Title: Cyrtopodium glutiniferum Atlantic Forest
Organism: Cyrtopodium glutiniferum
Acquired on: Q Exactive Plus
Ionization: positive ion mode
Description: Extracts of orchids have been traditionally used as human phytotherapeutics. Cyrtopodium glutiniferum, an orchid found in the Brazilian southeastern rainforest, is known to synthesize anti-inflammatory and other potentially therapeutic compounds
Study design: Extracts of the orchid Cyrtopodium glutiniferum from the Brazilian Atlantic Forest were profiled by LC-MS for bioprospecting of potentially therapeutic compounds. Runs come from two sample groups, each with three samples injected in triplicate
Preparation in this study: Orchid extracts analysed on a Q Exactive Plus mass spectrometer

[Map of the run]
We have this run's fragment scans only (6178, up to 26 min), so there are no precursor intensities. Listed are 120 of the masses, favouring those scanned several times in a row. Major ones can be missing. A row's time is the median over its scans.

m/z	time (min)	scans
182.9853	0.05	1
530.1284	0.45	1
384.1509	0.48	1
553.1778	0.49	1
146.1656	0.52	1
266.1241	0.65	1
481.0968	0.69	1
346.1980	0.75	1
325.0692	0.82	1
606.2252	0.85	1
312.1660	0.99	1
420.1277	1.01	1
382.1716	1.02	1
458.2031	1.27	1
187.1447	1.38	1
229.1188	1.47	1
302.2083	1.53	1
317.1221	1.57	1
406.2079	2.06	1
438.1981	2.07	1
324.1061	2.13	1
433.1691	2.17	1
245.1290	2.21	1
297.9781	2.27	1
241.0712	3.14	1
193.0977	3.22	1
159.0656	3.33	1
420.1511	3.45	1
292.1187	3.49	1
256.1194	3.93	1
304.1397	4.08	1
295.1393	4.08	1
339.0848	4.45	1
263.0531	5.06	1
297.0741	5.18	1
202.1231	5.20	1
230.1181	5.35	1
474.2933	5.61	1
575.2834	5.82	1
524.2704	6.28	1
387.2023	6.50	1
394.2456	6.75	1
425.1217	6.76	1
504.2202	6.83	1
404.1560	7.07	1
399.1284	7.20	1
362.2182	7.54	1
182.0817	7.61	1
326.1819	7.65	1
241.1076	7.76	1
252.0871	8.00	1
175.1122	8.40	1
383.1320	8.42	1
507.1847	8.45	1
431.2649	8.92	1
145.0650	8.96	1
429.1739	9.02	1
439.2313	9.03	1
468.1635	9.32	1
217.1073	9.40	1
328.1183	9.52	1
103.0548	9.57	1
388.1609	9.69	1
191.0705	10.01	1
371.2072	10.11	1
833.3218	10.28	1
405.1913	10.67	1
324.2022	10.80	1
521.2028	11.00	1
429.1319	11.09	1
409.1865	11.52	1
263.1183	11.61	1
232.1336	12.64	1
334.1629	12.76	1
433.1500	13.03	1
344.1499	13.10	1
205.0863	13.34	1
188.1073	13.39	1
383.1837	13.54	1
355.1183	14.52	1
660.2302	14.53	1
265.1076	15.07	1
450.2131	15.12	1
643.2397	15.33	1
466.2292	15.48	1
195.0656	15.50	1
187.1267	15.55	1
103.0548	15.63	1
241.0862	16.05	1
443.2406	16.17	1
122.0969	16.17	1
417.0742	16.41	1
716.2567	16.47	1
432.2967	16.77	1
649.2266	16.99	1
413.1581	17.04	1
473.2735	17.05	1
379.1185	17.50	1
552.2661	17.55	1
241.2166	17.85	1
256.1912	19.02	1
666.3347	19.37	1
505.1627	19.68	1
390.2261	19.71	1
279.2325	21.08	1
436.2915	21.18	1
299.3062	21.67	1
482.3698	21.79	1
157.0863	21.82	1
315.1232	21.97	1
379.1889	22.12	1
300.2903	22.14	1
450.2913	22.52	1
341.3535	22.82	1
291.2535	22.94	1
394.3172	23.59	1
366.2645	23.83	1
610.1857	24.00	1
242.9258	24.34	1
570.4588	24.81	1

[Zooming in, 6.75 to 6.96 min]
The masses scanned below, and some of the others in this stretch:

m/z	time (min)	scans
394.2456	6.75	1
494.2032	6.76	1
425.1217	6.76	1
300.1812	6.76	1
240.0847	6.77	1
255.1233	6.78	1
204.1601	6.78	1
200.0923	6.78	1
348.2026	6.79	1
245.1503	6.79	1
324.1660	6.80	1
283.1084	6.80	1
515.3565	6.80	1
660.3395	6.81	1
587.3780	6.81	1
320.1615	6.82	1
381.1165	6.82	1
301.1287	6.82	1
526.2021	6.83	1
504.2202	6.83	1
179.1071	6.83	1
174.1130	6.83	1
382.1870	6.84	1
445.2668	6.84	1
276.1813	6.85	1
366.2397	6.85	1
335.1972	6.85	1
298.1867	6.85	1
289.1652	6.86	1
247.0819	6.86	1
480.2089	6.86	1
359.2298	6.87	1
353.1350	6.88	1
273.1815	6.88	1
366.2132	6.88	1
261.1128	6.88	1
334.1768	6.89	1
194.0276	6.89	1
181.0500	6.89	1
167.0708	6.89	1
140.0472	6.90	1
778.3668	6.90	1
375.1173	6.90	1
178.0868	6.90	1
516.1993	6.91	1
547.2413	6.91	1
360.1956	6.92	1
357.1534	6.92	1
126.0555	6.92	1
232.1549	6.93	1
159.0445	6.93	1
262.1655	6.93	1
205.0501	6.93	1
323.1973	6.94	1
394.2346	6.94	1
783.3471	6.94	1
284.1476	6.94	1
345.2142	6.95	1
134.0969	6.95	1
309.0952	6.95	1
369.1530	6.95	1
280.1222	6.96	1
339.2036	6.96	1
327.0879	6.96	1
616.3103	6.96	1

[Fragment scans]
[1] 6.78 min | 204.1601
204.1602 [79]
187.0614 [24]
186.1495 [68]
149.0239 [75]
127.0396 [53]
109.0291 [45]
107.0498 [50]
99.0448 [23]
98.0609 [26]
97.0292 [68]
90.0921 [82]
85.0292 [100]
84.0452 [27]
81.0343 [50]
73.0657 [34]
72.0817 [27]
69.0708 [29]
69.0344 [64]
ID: Mass differences fit H2O to 186.1495. By mass alone: 90.0921 C4H12NO+, 73.0657 C4H9O+, 72.0817 C4H10N+.

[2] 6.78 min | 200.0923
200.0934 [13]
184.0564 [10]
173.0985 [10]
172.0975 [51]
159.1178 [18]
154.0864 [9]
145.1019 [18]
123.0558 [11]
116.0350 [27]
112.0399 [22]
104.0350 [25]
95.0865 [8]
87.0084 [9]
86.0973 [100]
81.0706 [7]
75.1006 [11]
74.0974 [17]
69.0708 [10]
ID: Ion formula C9H14NO4+; adduct and structure open.
Peaks: 69.0708 = C5H9+; 81.0706 = C6H9+; 86.0973 = C5H12N+; 87.0084 = C3H3O3+; 95.0865 = C7H11+; 104.0350 = C3H6NO3+; 112.0399 = C5H6NO2+; 116.0350 = C4H6NO3+; 154.0864 = C8H12NO2+; 172.0975 = C8H14NO3+; 200.0934 = precursor

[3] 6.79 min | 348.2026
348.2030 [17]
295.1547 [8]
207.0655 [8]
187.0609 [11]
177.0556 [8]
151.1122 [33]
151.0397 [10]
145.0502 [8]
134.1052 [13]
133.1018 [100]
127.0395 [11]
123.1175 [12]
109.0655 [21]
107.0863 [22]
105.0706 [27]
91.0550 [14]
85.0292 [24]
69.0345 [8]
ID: Ion C16H30NO7+, likely [M+NH4]+ of C16H26O7; structure open. Likely class: Prenol lipids.
Peaks: 69.0345 = C4H5O+; 85.0292 = C4H5O2+; 91.0550 = C7H7+; 105.0706 = C8H9+; 107.0863 = C8H11+; 109.0655 = C7H9O+; 123.1175 = C9H15+; 127.0395 = C6H7O3+; 133.1018 = C10H13+; 145.0502 = C6H9O4+; 151.0397 = C8H7O3+; 151.1122 = C10H15O+; 177.0556 = C10H9O3+; 187.0609 = C8H11O5+; 295.1547 = C16H23O5+; 348.2030 = precursor

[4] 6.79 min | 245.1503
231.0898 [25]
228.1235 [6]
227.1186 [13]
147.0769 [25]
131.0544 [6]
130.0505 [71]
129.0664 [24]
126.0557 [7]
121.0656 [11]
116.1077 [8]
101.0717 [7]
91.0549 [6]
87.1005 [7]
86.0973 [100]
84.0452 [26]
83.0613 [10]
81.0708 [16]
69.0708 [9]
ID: Ion C11H21N2O4+, likely [M+H]+ of C11H20N2O4; structure open. Likely class: Carboxylic acids and derivatives.
Peaks: 69.0708 = C5H9+; 81.0708 = C6H9+; 83.0613 = C4H7N2+; 84.0452 = C4H6NO+; 86.0973 = C5H12N+; 91.0549 = C7H7+; 101.0717 = C4H9N2O+; 116.1077 = C6H14NO+; 121.0656 = C8H9O+; 126.0557 = C6H8NO2+; 129.0664 = C5H9N2O2+; 130.0505 = C5H8NO3+; 147.0769 = C5H11N2O3+; 228.1235 = C11H18NO4+
Ranked candidates for C11H20N2O4 [M+H]+: isocaproylglutamine, CC(C)CCC(=O)NC(CCC(N)=O)C(=O)O 42%; hexanoylglutamine, CCCCCC(=O)NC(CCC(N)=O)C(=O)O 24%; other 34%

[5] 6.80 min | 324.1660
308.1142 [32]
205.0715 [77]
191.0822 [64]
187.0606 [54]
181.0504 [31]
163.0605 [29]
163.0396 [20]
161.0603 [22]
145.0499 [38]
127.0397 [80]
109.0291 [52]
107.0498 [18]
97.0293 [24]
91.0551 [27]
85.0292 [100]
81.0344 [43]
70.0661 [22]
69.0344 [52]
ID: Ion formula C13H26NO8+; adduct and structure open.
Peaks: 69.0344 = C4H5O+; 81.0344 = C5H5O+; 85.0292 = C4H5O2+; 91.0551 = C7H7+; 97.0293 = C5H5O2+; 107.0498 = C7H7O+; 109.0291 = C6H5O2+; 127.0397 = C6H7O3+; 145.0499 = C6H9O4+; 161.0603 = C10H9O2+; 163.0396 = C9H7O3+; 163.0605 = C6H11O5+; 205.0715 = C8H13O6+

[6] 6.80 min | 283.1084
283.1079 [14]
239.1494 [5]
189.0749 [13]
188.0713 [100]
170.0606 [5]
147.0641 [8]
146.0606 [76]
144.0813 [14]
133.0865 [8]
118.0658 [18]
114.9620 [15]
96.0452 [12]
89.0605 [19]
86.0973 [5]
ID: Ion formula C16H15N2O3+; adduct and structure open.
Peaks: 96.0452 = C5H6NO+; 118.0658 = C8H8N+; 144.0813 = C10H10N+; 146.0606 = C9H8NO+; 170.0606 = C11H8NO+; 188.0713 = C11H10NO2+; 283.1079 = precursor
Ranked candidates for C16H15N2O3 [M]+: O=C(O)C(Cc1c[nH]c2ccccc12)[n+]1cccc(O)c1 (in silico) 23%; other 77%

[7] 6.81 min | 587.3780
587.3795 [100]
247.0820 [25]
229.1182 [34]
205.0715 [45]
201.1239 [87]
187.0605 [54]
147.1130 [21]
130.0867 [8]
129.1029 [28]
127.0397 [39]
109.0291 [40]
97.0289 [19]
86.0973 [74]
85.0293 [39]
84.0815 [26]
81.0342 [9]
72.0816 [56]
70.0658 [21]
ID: Ion C27H51N6O8+, likely [M+H]+ of C27H50N6O8; structure open. Likely class: Carboxylic acids and derivatives.
Peaks: 70.0658 = C4H8N+; 72.0816 = C4H10N+; 81.0342 = C5H5O+; 84.0815 = C5H10N+; 85.0293 = C4H5O2+; 86.0973 = C5H12N+; 97.0289 = C5H5O2+; 109.0291 = C6H5O2+; 127.0397 = C6H7O3+; 129.1029 = C6H13N2O+; 130.0867 = C6H12NO2+; 147.1130 = C6H15N2O2+; 187.0605 = C8H11O5+; 201.1239 = C9H17N2O3+; 205.0715 = C8H13O6+; 229.1182 = C8H15N5O3+•; 247.0820 = C10H15O7+; 587.3795 = precursor

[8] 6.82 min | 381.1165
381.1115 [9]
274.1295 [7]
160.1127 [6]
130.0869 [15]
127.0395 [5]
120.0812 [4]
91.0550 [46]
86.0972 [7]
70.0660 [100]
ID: By mass alone: 160.1127 C11H14N+, 130.0869 C6H12NO2+, 91.0550 C7H7+, 86.0972 C5H12N+.

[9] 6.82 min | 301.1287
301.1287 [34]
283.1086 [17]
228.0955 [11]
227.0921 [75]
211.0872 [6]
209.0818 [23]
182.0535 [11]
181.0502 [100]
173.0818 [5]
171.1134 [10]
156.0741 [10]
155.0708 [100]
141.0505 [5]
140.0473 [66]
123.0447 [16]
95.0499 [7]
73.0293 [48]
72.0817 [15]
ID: Ion C14H21O7+, likely [M+H]+ of C14H20O7; structure open. Likely class: Organooxygen compounds.
Peaks: 73.0293 = C3H5O2+; 95.0499 = C6H7O+; 123.0447 = C7H7O2+; 140.0473 = C7H8O3+•; 155.0708 = C8H11O3+; 173.0818 = C8H13O4+; 181.0502 = C9H9O4+; 209.0818 = C11H13O4+; 227.0921 = C11H15O5+; 301.1287 = precursor
Ranked candidates for C14H20O7 [M+H]+: COc1cc(C(=O)CCO)cc(OC)c1OC(CO)CO (in silico) 8%; COc1cc(C(=O)CCOCC(O)CO)cc(OC)c1O (in silico) 6%; other 86%

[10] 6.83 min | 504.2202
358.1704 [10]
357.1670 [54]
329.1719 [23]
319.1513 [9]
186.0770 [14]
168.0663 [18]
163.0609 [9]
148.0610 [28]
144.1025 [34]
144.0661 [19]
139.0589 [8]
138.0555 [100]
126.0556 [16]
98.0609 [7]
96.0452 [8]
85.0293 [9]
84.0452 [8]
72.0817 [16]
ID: Ion C21H34N3O11+, likely [M+H]+ of C21H33N3O11; structure open. Likely class: Carboxylic acids and derivatives.
Peaks: 72.0817 = C4H10N+; 84.0452 = C4H6NO+; 85.0293 = C4H5O2+; 96.0452 = C5H6NO+; 98.0609 = C5H8NO+; 126.0556 = C6H8NO2+; 138.0555 = C7H8NO2+; 144.0661 = C6H10NO3+; 144.1025 = C7H14NO2+; 148.0610 = C5H10NO4+; 163.0609 = C6H11O5+; 168.0663 = C8H10NO3+; 186.0770 = C8H12NO4+; 319.1513 = C13H23N2O7+; 329.1719 = C15H25N2O6+; 357.1670 = C16H25N2O7+
Ranked candidates for C21H33N3O11 [M+H]+: CC(=O)NC1C2OCC(O2)C(O)C1OC(C)C(=O)NC(C(=O)NC(CCC(=O)O)C(=O)O)C(C)C (in silico) 14%; other 86%

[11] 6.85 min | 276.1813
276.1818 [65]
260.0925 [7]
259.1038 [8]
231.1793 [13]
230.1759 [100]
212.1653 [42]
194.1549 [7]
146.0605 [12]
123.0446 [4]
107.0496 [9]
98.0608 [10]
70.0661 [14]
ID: Ion C13H26NO5+, likely [M+H]+ of C13H25NO5; structure open. Likely class: Carboxylic acids and derivatives.
Peaks: 70.0661 = C4H8N+; 98.0608 = C5H8NO+; 107.0496 = C7H7O+; 123.0446 = C7H7O2+; 146.0605 = C9H8NO+; 194.1549 = C12H20NO+; 212.1653 = C12H22NO2+; 230.1759 = C12H24NO3+; 276.1818 = precursor

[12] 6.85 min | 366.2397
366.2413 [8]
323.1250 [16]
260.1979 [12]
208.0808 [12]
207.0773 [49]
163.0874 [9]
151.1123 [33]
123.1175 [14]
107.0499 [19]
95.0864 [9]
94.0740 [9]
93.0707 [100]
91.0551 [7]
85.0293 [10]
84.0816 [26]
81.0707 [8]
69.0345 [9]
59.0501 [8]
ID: Tentative formulas, best first: C19H32N3O4+, score 0.63. The first would be C19H31N3O4 as [M+H]+. Assuming C19H32N3O4+: peaks explained: 260.1979 C12H26N3O3+, 207.0773 C10H11N2O3+, 163.0874 C9H11N2O+, 151.1123 C10H15O+, 123.1175 C9H15+, 107.0499 C7H7O+, 95.0864 C7H11+, 93.0707 C7H9+, 91.0551 C7H7+, 85.0293 C4H5O2+, 84.0816 C5H10N+, 81.0707 C6H9+, 69.0345 C4H5O+, 59.0501 C3H7O+.

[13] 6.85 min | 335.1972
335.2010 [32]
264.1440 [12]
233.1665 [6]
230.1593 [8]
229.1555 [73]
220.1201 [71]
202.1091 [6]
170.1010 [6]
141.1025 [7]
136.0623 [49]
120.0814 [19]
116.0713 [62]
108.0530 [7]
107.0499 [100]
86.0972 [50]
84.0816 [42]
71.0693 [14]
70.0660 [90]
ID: Ion C18H27N2O4+, likely [M+H]+ of C18H26N2O4; structure open. Likely class: Carboxylic acids and derivatives.
Peaks: 70.0660 = C4H8N+; 84.0816 = C5H10N+; 86.0972 = C5H12N+; 107.0499 = C7H7O+; 116.0713 = C5H10NO2+; 120.0814 = C8H10N+; 141.1025 = C7H13N2O+; 202.1091 = C9H16NO4+; 229.1555 = C11H21N2O3+; 233.1665 = C14H21N2O+; 335.2010 = precursor

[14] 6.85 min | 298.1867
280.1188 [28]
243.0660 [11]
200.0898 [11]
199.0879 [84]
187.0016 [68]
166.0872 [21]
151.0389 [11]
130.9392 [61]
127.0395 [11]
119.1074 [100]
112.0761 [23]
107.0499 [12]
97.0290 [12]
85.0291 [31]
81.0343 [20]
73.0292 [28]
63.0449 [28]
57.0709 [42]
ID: Tentative composition C12H28NO7+. The call may need more than this one scan.
Peaks: 57.0709 = C4H9+; 63.0449 = C2H7O2+; 73.0292 = C3H5O2+; 81.0343 = C5H5O+; 85.0291 = C4H5O2+; 97.0290 = C5H5O2+; 107.0499 = C7H7O+; 119.1074 = C6H15O2+; 127.0395 = C6H7O3+; 151.0389 = C8H7O3+; 166.0872 = C9H12NO2+

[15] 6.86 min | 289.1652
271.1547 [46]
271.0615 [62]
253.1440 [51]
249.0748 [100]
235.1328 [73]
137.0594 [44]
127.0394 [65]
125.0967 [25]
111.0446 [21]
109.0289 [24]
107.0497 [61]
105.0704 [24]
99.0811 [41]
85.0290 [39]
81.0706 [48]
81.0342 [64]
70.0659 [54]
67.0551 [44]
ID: Mass differences fit H2O to 271.1547, 2 H2O to 253.1440. By mass alone: 127.0394 C6H7O3+, 125.0967 C8H13O+, 111.0446 C6H7O2+, 99.0811 C6H11O+, 85.0290 C4H5O2+, 81.0706 C6H9+, 81.0342 C5H5O+, 70.0659 C4H8N+.

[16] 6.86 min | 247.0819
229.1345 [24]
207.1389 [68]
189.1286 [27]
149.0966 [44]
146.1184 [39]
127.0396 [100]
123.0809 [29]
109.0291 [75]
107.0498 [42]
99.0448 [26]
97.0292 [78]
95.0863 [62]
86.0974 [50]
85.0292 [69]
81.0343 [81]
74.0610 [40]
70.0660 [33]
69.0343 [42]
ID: Mass differences fit C6H10O5 to 85.0292. By mass alone: 127.0396 C6H7O3+, 109.0291 C6H5O2+, 107.0498 C7H7O+, 99.0448 C5H7O2+, 97.0292 C5H5O2+, 85.0292 C4H5O2+, 81.0343 C5H5O+, 70.0660 C4H8N+, 69.0343 C4H5O+.

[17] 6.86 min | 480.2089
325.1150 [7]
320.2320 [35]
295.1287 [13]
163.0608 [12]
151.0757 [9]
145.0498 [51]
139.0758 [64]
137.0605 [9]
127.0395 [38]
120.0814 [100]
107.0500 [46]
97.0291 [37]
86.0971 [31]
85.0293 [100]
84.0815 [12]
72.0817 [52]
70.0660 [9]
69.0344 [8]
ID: Ion formula C20H34NO12+; adduct and structure open.
Peaks: 69.0344 = C4H5O+; 85.0293 = C4H5O2+; 97.0291 = C5H5O2+; 107.0500 = C7H7O+; 127.0395 = C6H7O3+; 137.0605 = C8H9O2+; 139.0758 = C8H11O2+; 145.0498 = C6H9O4+; 151.0757 = C9H11O2+; 163.0608 = C6H11O5+; 325.1150 = C12H21O10+

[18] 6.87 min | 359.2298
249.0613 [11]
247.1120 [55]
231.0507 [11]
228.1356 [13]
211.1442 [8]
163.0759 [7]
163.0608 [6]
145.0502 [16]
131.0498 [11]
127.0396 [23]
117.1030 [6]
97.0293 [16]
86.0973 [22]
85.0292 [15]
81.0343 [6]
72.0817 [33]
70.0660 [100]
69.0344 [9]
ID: Ion C16H31N4O5+, likely [M+H]+ of C16H30N4O5; structure open. A better scan would help confirm this.
Peaks: 69.0344 = C4H5O+; 70.0660 = C4H8N+; 72.0817 = C4H10N+; 81.0343 = C5H5O+; 85.0292 = C4H5O2+; 86.0973 = C5H12N+; 97.0293 = C5H5O2+; 117.1030 = C5H13N2O+; 127.0396 = C6H7O3+; 131.0498 = C9H7O+; 145.0502 = C6H9O4+; 163.0608 = C6H11O5+; 163.0759 = C10H11O2+; 228.1356 = C10H18N3O3+
Ranked candidates for C16H30N4O5 [M+H]+: Gln-Val-Leu, CC(C)CC(NC(=O)C(NC(=O)C(N)CCC(N)=O)C(C)C)C(=O)O 27%; Gln-Val-Ile, CCC(C)C(NC(=O)C(NC(=O)C(N)CCC(N)=O)C(C)C)C(=O)O 10%; other 63%

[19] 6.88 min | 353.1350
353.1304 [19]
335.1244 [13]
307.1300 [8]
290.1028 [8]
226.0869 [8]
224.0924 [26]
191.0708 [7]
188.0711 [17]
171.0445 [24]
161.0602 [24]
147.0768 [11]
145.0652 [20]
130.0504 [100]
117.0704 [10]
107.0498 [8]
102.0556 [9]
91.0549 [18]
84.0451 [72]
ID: Ion C16H21N2O7+, likely [M+H]+ of C16H20N2O7; structure open. Likely class: Carboxylic acids and derivatives.
Peaks: 84.0451 = C4H6NO+; 91.0549 = C7H7+; 102.0556 = C4H8NO2+; 107.0498 = C7H7O+; 117.0704 = C9H9+; 130.0504 = C5H8NO3+; 145.0652 = C10H9O+; 147.0768 = C5H11N2O3+; 161.0602 = C10H9O2+; 171.0445 = C11H7O2+; 188.0711 = C11H10NO2+; 191.0708 = C11H11O3+; 224.0924 = C11H14NO4+; 226.0869 = C14H12NO2+; 307.1300 = C15H19N2O5+

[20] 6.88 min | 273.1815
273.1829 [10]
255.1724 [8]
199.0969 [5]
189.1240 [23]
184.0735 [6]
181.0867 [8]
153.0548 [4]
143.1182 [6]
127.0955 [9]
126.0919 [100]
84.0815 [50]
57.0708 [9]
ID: Ion C13H25N2O4+, likely [M+H]+ of C13H24N2O4; structure open. Likely class: Carboxylic acids and derivatives.
Peaks: 57.0708 = C4H9+; 84.0815 = C5H10N+; 126.0919 = C7H12NO+; 143.1182 = C7H15N2O+; 181.0867 = C10H13O3+; 189.1240 = C8H17N2O3+; 199.0969 = C10H15O4+; 255.1724 = C13H23N2O3+; 273.1829 = precursor
Ranked candidates for C13H24N2O4 [M+H]+: CCCCC(=O)NC(CCCCNC(C)=O)C(=O)O (in silico) 15%; 2-acetamido-6-(pentanoylamino)hexanoic acid, CCCCC(=O)NCCCCC(NC(C)=O)C(=O)O 10%; CC(=O)NCCCCC(NC(=O)CC(C)C)C(=O)O (in silico) 3%; other 72%

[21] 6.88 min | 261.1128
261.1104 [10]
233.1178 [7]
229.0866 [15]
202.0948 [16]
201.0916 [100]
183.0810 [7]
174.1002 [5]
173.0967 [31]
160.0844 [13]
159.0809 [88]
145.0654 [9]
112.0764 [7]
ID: Ion formula C15H17O4+; adduct and structure open.
Peaks: 145.0654 = C10H9O+; 159.0809 = C11H11O+; 173.0967 = C12H13O+; 183.0810 = C13H11O+; 201.0916 = C13H13O2+; 229.0866 = C14H13O3+; 233.1178 = C14H17O3+

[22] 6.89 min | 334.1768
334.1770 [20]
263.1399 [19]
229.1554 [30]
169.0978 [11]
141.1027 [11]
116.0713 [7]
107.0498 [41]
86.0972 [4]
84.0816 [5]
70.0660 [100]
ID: Ion C17H24N3O4+, likely [M+H]+ of C17H23N3O4; structure open.
Peaks: 70.0660 = C4H8N+; 84.0816 = C5H10N+; 86.0972 = C5H12N+; 107.0498 = C7H7O+; 116.0713 = C5H10NO2+; 141.1027 = C7H13N2O+; 169.0978 = C8H13N2O2+; 229.1554 = C11H21N2O3+; 263.1399 = C14H19N2O3+; 334.1770 = precursor

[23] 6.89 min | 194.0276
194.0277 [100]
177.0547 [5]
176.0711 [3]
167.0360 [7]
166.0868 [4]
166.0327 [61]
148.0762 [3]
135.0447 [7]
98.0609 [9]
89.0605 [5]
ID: Mass differences fit CO to 166.0327. Tentative formulas, best first: C9H8NO2S+, score 0.90. Assuming C9H8NO2S+: assigned product ions: 166.0327 C8H8NOS+, 135.0447 C8H7O2+.

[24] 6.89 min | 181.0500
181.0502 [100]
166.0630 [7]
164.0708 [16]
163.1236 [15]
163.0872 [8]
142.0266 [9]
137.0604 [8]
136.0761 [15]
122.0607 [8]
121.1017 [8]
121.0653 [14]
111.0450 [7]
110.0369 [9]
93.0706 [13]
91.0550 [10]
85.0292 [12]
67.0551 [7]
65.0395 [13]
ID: Tentative composition C9H9O4+. May be an in-source fragment.
Peaks: 65.0395 = C5H5+; 67.0551 = C5H7+; 85.0292 = C4H5O2+; 91.0550 = C7H7+; 93.0706 = C7H9+; 110.0369 = C6H6O2+•; 111.0450 = C6H7O2+; 137.0604 = C8H9O2+; 142.0266 = C6H6O4+•; 181.0502 = precursor

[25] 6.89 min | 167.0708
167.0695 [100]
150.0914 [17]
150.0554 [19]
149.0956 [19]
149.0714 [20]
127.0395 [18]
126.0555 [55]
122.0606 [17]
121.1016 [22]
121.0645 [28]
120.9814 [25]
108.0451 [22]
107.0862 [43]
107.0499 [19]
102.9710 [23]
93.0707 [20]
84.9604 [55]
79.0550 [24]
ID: Mass differences fit CH2O2 to 121.0645, C2H4O2 to 107.0499, C2H2O3 to 93.0707. By mass alone: 127.0395 C6H7O3+, 126.0555 C6H8NO2+, 122.0606 C7H8NO+, 108.0451 C6H6NO+, 107.0862 C8H11+, 107.0499 C7H7O+, 93.0707 C7H9+, 79.0550 C6H7+.

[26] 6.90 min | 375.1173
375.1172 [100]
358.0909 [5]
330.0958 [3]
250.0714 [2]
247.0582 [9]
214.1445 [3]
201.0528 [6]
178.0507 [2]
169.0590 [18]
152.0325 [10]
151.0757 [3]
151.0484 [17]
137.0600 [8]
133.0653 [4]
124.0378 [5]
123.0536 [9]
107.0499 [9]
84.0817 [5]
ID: Appears at about the same time as scan 19, and together they fit one molecule, C16H20N2O7, as [M+H]+ there and [M+Na]+ here. The ion is then C16H20N2NaO7+.
Peaks: 84.0817 = C5H10N+; 107.0499 = C7H7O+; 123.0536 = C4H8N2NaO+; 124.0378 = C4H7NNaO2+; 133.0653 = C9H9O+; 137.0600 = C8H9O2+; 151.0484 = C5H8N2NaO2+; 151.0757 = C9H11O2+; 152.0325 = C5H7NNaO3+; 169.0590 = C5H10N2NaO3+; 178.0507 = C9H8NO3+; 201.0528 = C10H10NaO3+; 330.0958 = C15H17NNaO6+; 358.0909 = C16H17NNaO7+; 375.1172 = precursor

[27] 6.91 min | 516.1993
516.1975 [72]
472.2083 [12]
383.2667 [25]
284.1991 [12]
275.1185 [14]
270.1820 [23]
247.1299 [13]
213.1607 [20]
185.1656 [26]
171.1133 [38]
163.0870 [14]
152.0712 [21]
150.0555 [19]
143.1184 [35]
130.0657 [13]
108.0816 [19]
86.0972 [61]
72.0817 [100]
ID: By mass alone: 171.1133 C8H15N2O2+, 163.0870 C9H11N2O+, 152.0712 C8H10NO2+, 150.0555 C8H8NO2+, 143.1184 C7H15N2O+, 130.0657 C9H8N+, 108.0816 C7H10N+, 86.0972 C5H12N+.

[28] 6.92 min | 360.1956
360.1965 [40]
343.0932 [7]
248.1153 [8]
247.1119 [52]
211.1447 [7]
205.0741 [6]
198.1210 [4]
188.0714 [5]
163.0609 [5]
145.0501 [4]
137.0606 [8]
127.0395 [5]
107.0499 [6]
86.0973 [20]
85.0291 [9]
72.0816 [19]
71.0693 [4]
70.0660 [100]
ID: Ion C16H30N3O4S+, likely [M+H]+ of C16H29N3O4S; structure open.
Peaks: 70.0660 = C4H8N+; 72.0816 = C4H10N+; 85.0291 = C4H5O2+; 86.0973 = C5H12N+; 107.0499 = C7H7O+; 127.0395 = C6H7O3+; 137.0606 = C8H9O2+; 145.0501 = C6H9O4+; 188.0714 = C11H10NO2+; 211.1447 = C11H19N2O2+; 247.1119 = C10H19N2O3S+; 360.1965 = precursor

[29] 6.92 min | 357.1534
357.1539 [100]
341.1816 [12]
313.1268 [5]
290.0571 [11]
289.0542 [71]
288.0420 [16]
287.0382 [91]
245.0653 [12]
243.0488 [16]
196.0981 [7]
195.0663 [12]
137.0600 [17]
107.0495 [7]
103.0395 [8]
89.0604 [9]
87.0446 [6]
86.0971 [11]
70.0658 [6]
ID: By mass alone: 107.0495 C7H7O+, 103.0395 C4H7O3+, 89.0604 C4H9O2+, 87.0446 C4H7O2+, 86.0971 C5H12N+, 70.0658 C4H8N+.

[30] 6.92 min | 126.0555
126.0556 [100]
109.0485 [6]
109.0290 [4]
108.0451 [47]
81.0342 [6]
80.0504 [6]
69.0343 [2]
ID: Ion formula C6H8NO2+; adduct and structure open. Likely class: Phenols.
Peaks: 69.0343 = C4H5O+; 80.0504 = C5H6N+; 81.0342 = C5H5O+; 108.0451 = C6H6NO+; 109.0290 = C6H5O2+; 126.0556 = precursor

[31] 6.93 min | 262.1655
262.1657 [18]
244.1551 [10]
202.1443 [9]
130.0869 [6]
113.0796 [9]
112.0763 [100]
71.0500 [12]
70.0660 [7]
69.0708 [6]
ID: Ion C12H24NO5+, likely [M+H]+ of C12H23NO5; structure open.
Peaks: 69.0708 = C5H9+; 70.0660 = C4H8N+; 71.0500 = C4H7O+; 112.0763 = C6H10NO+; 130.0869 = C6H12NO2+; 202.1443 = C10H20NO3+; 244.1551 = C12H22NO4+; 262.1657 = precursor

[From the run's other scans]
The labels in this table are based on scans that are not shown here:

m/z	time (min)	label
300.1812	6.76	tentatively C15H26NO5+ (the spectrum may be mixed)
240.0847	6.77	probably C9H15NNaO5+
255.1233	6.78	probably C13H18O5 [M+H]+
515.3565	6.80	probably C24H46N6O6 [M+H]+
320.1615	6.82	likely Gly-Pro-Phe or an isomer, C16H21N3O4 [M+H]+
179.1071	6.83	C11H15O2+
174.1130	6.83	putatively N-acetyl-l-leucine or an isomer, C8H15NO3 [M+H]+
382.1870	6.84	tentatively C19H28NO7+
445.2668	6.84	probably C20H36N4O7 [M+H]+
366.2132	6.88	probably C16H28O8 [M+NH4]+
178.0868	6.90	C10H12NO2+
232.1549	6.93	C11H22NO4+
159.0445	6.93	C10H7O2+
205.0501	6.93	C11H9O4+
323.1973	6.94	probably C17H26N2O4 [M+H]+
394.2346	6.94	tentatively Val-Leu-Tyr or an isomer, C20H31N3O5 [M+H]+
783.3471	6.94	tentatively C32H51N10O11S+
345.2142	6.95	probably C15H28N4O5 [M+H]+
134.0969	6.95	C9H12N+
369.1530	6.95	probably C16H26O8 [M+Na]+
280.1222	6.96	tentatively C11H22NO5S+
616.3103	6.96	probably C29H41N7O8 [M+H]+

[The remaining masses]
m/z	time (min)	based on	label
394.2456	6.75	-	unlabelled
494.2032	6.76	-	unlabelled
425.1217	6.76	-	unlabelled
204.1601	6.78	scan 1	unlabelled
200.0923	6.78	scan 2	C9H14NO4+
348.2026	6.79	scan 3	probably C16H26O7 [M+NH4]+
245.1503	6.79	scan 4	probably C11H20N2O4 [M+H]+
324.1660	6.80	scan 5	C13H26NO8+
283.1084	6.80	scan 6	C16H15N2O3+
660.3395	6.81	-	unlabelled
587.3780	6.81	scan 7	probably C27H50N6O8 [M+H]+
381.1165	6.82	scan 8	unlabelled
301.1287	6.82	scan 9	probably C14H20O7 [M+H]+
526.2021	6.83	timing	probably [M+Na]+ of the molecule that gives 504.2202 (C21H33N3O11)
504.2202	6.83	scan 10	probably C21H33N3O11 [M+H]+
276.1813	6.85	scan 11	probably C13H25NO5 [M+H]+
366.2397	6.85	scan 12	unlabelled
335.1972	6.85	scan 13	probably C18H26N2O4 [M+H]+
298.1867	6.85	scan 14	tentatively C12H28NO7+
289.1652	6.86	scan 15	unlabelled
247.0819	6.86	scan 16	unlabelled
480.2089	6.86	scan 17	C20H34NO12+
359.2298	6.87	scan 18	probably C16H30N4O5 [M+H]+
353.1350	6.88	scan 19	probably C16H20N2O7 [M+H]+
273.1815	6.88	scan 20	probably C13H24N2O4 [M+H]+
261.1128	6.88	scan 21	C15H17O4+
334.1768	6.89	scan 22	probably C17H23N3O4 [M+H]+
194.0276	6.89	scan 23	unlabelled
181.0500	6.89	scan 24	tentatively C9H9O4+
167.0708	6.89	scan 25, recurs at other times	unlabelled (perhaps background, or a peak's tail)
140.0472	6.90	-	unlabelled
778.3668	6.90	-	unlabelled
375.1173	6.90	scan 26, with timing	probably [M+Na]+ of the molecule that gives 353.1350 (C16H20N2O7)
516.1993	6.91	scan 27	unlabelled
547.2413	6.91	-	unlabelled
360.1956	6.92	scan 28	probably C16H29N3O4S [M+H]+
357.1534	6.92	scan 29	unlabelled
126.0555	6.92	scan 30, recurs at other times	C6H8NO2+ (perhaps background, or a peak's tail)
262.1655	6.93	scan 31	probably C12H23NO5 [M+H]+
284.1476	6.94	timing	probably [M+Na]+ of the molecule that gives 262.1655 (C12H23NO5)
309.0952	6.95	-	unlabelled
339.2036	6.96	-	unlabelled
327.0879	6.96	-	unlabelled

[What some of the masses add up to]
- At 6.83 min, 2 masses probably come from one molecule, C21H33N3O11: 504.2202 [M+H]+ and 526.2021 [M+Na]+.
- At 6.88 min, 2 masses probably come from one molecule, C16H20N2O7: 353.1350 [M+H]+ and 375.1173 [M+Na]+.
- At 6.93 min, 2 masses probably come from one molecule, C12H23NO5: 262.1655 [M+H]+ and 284.1476 [M+Na]+.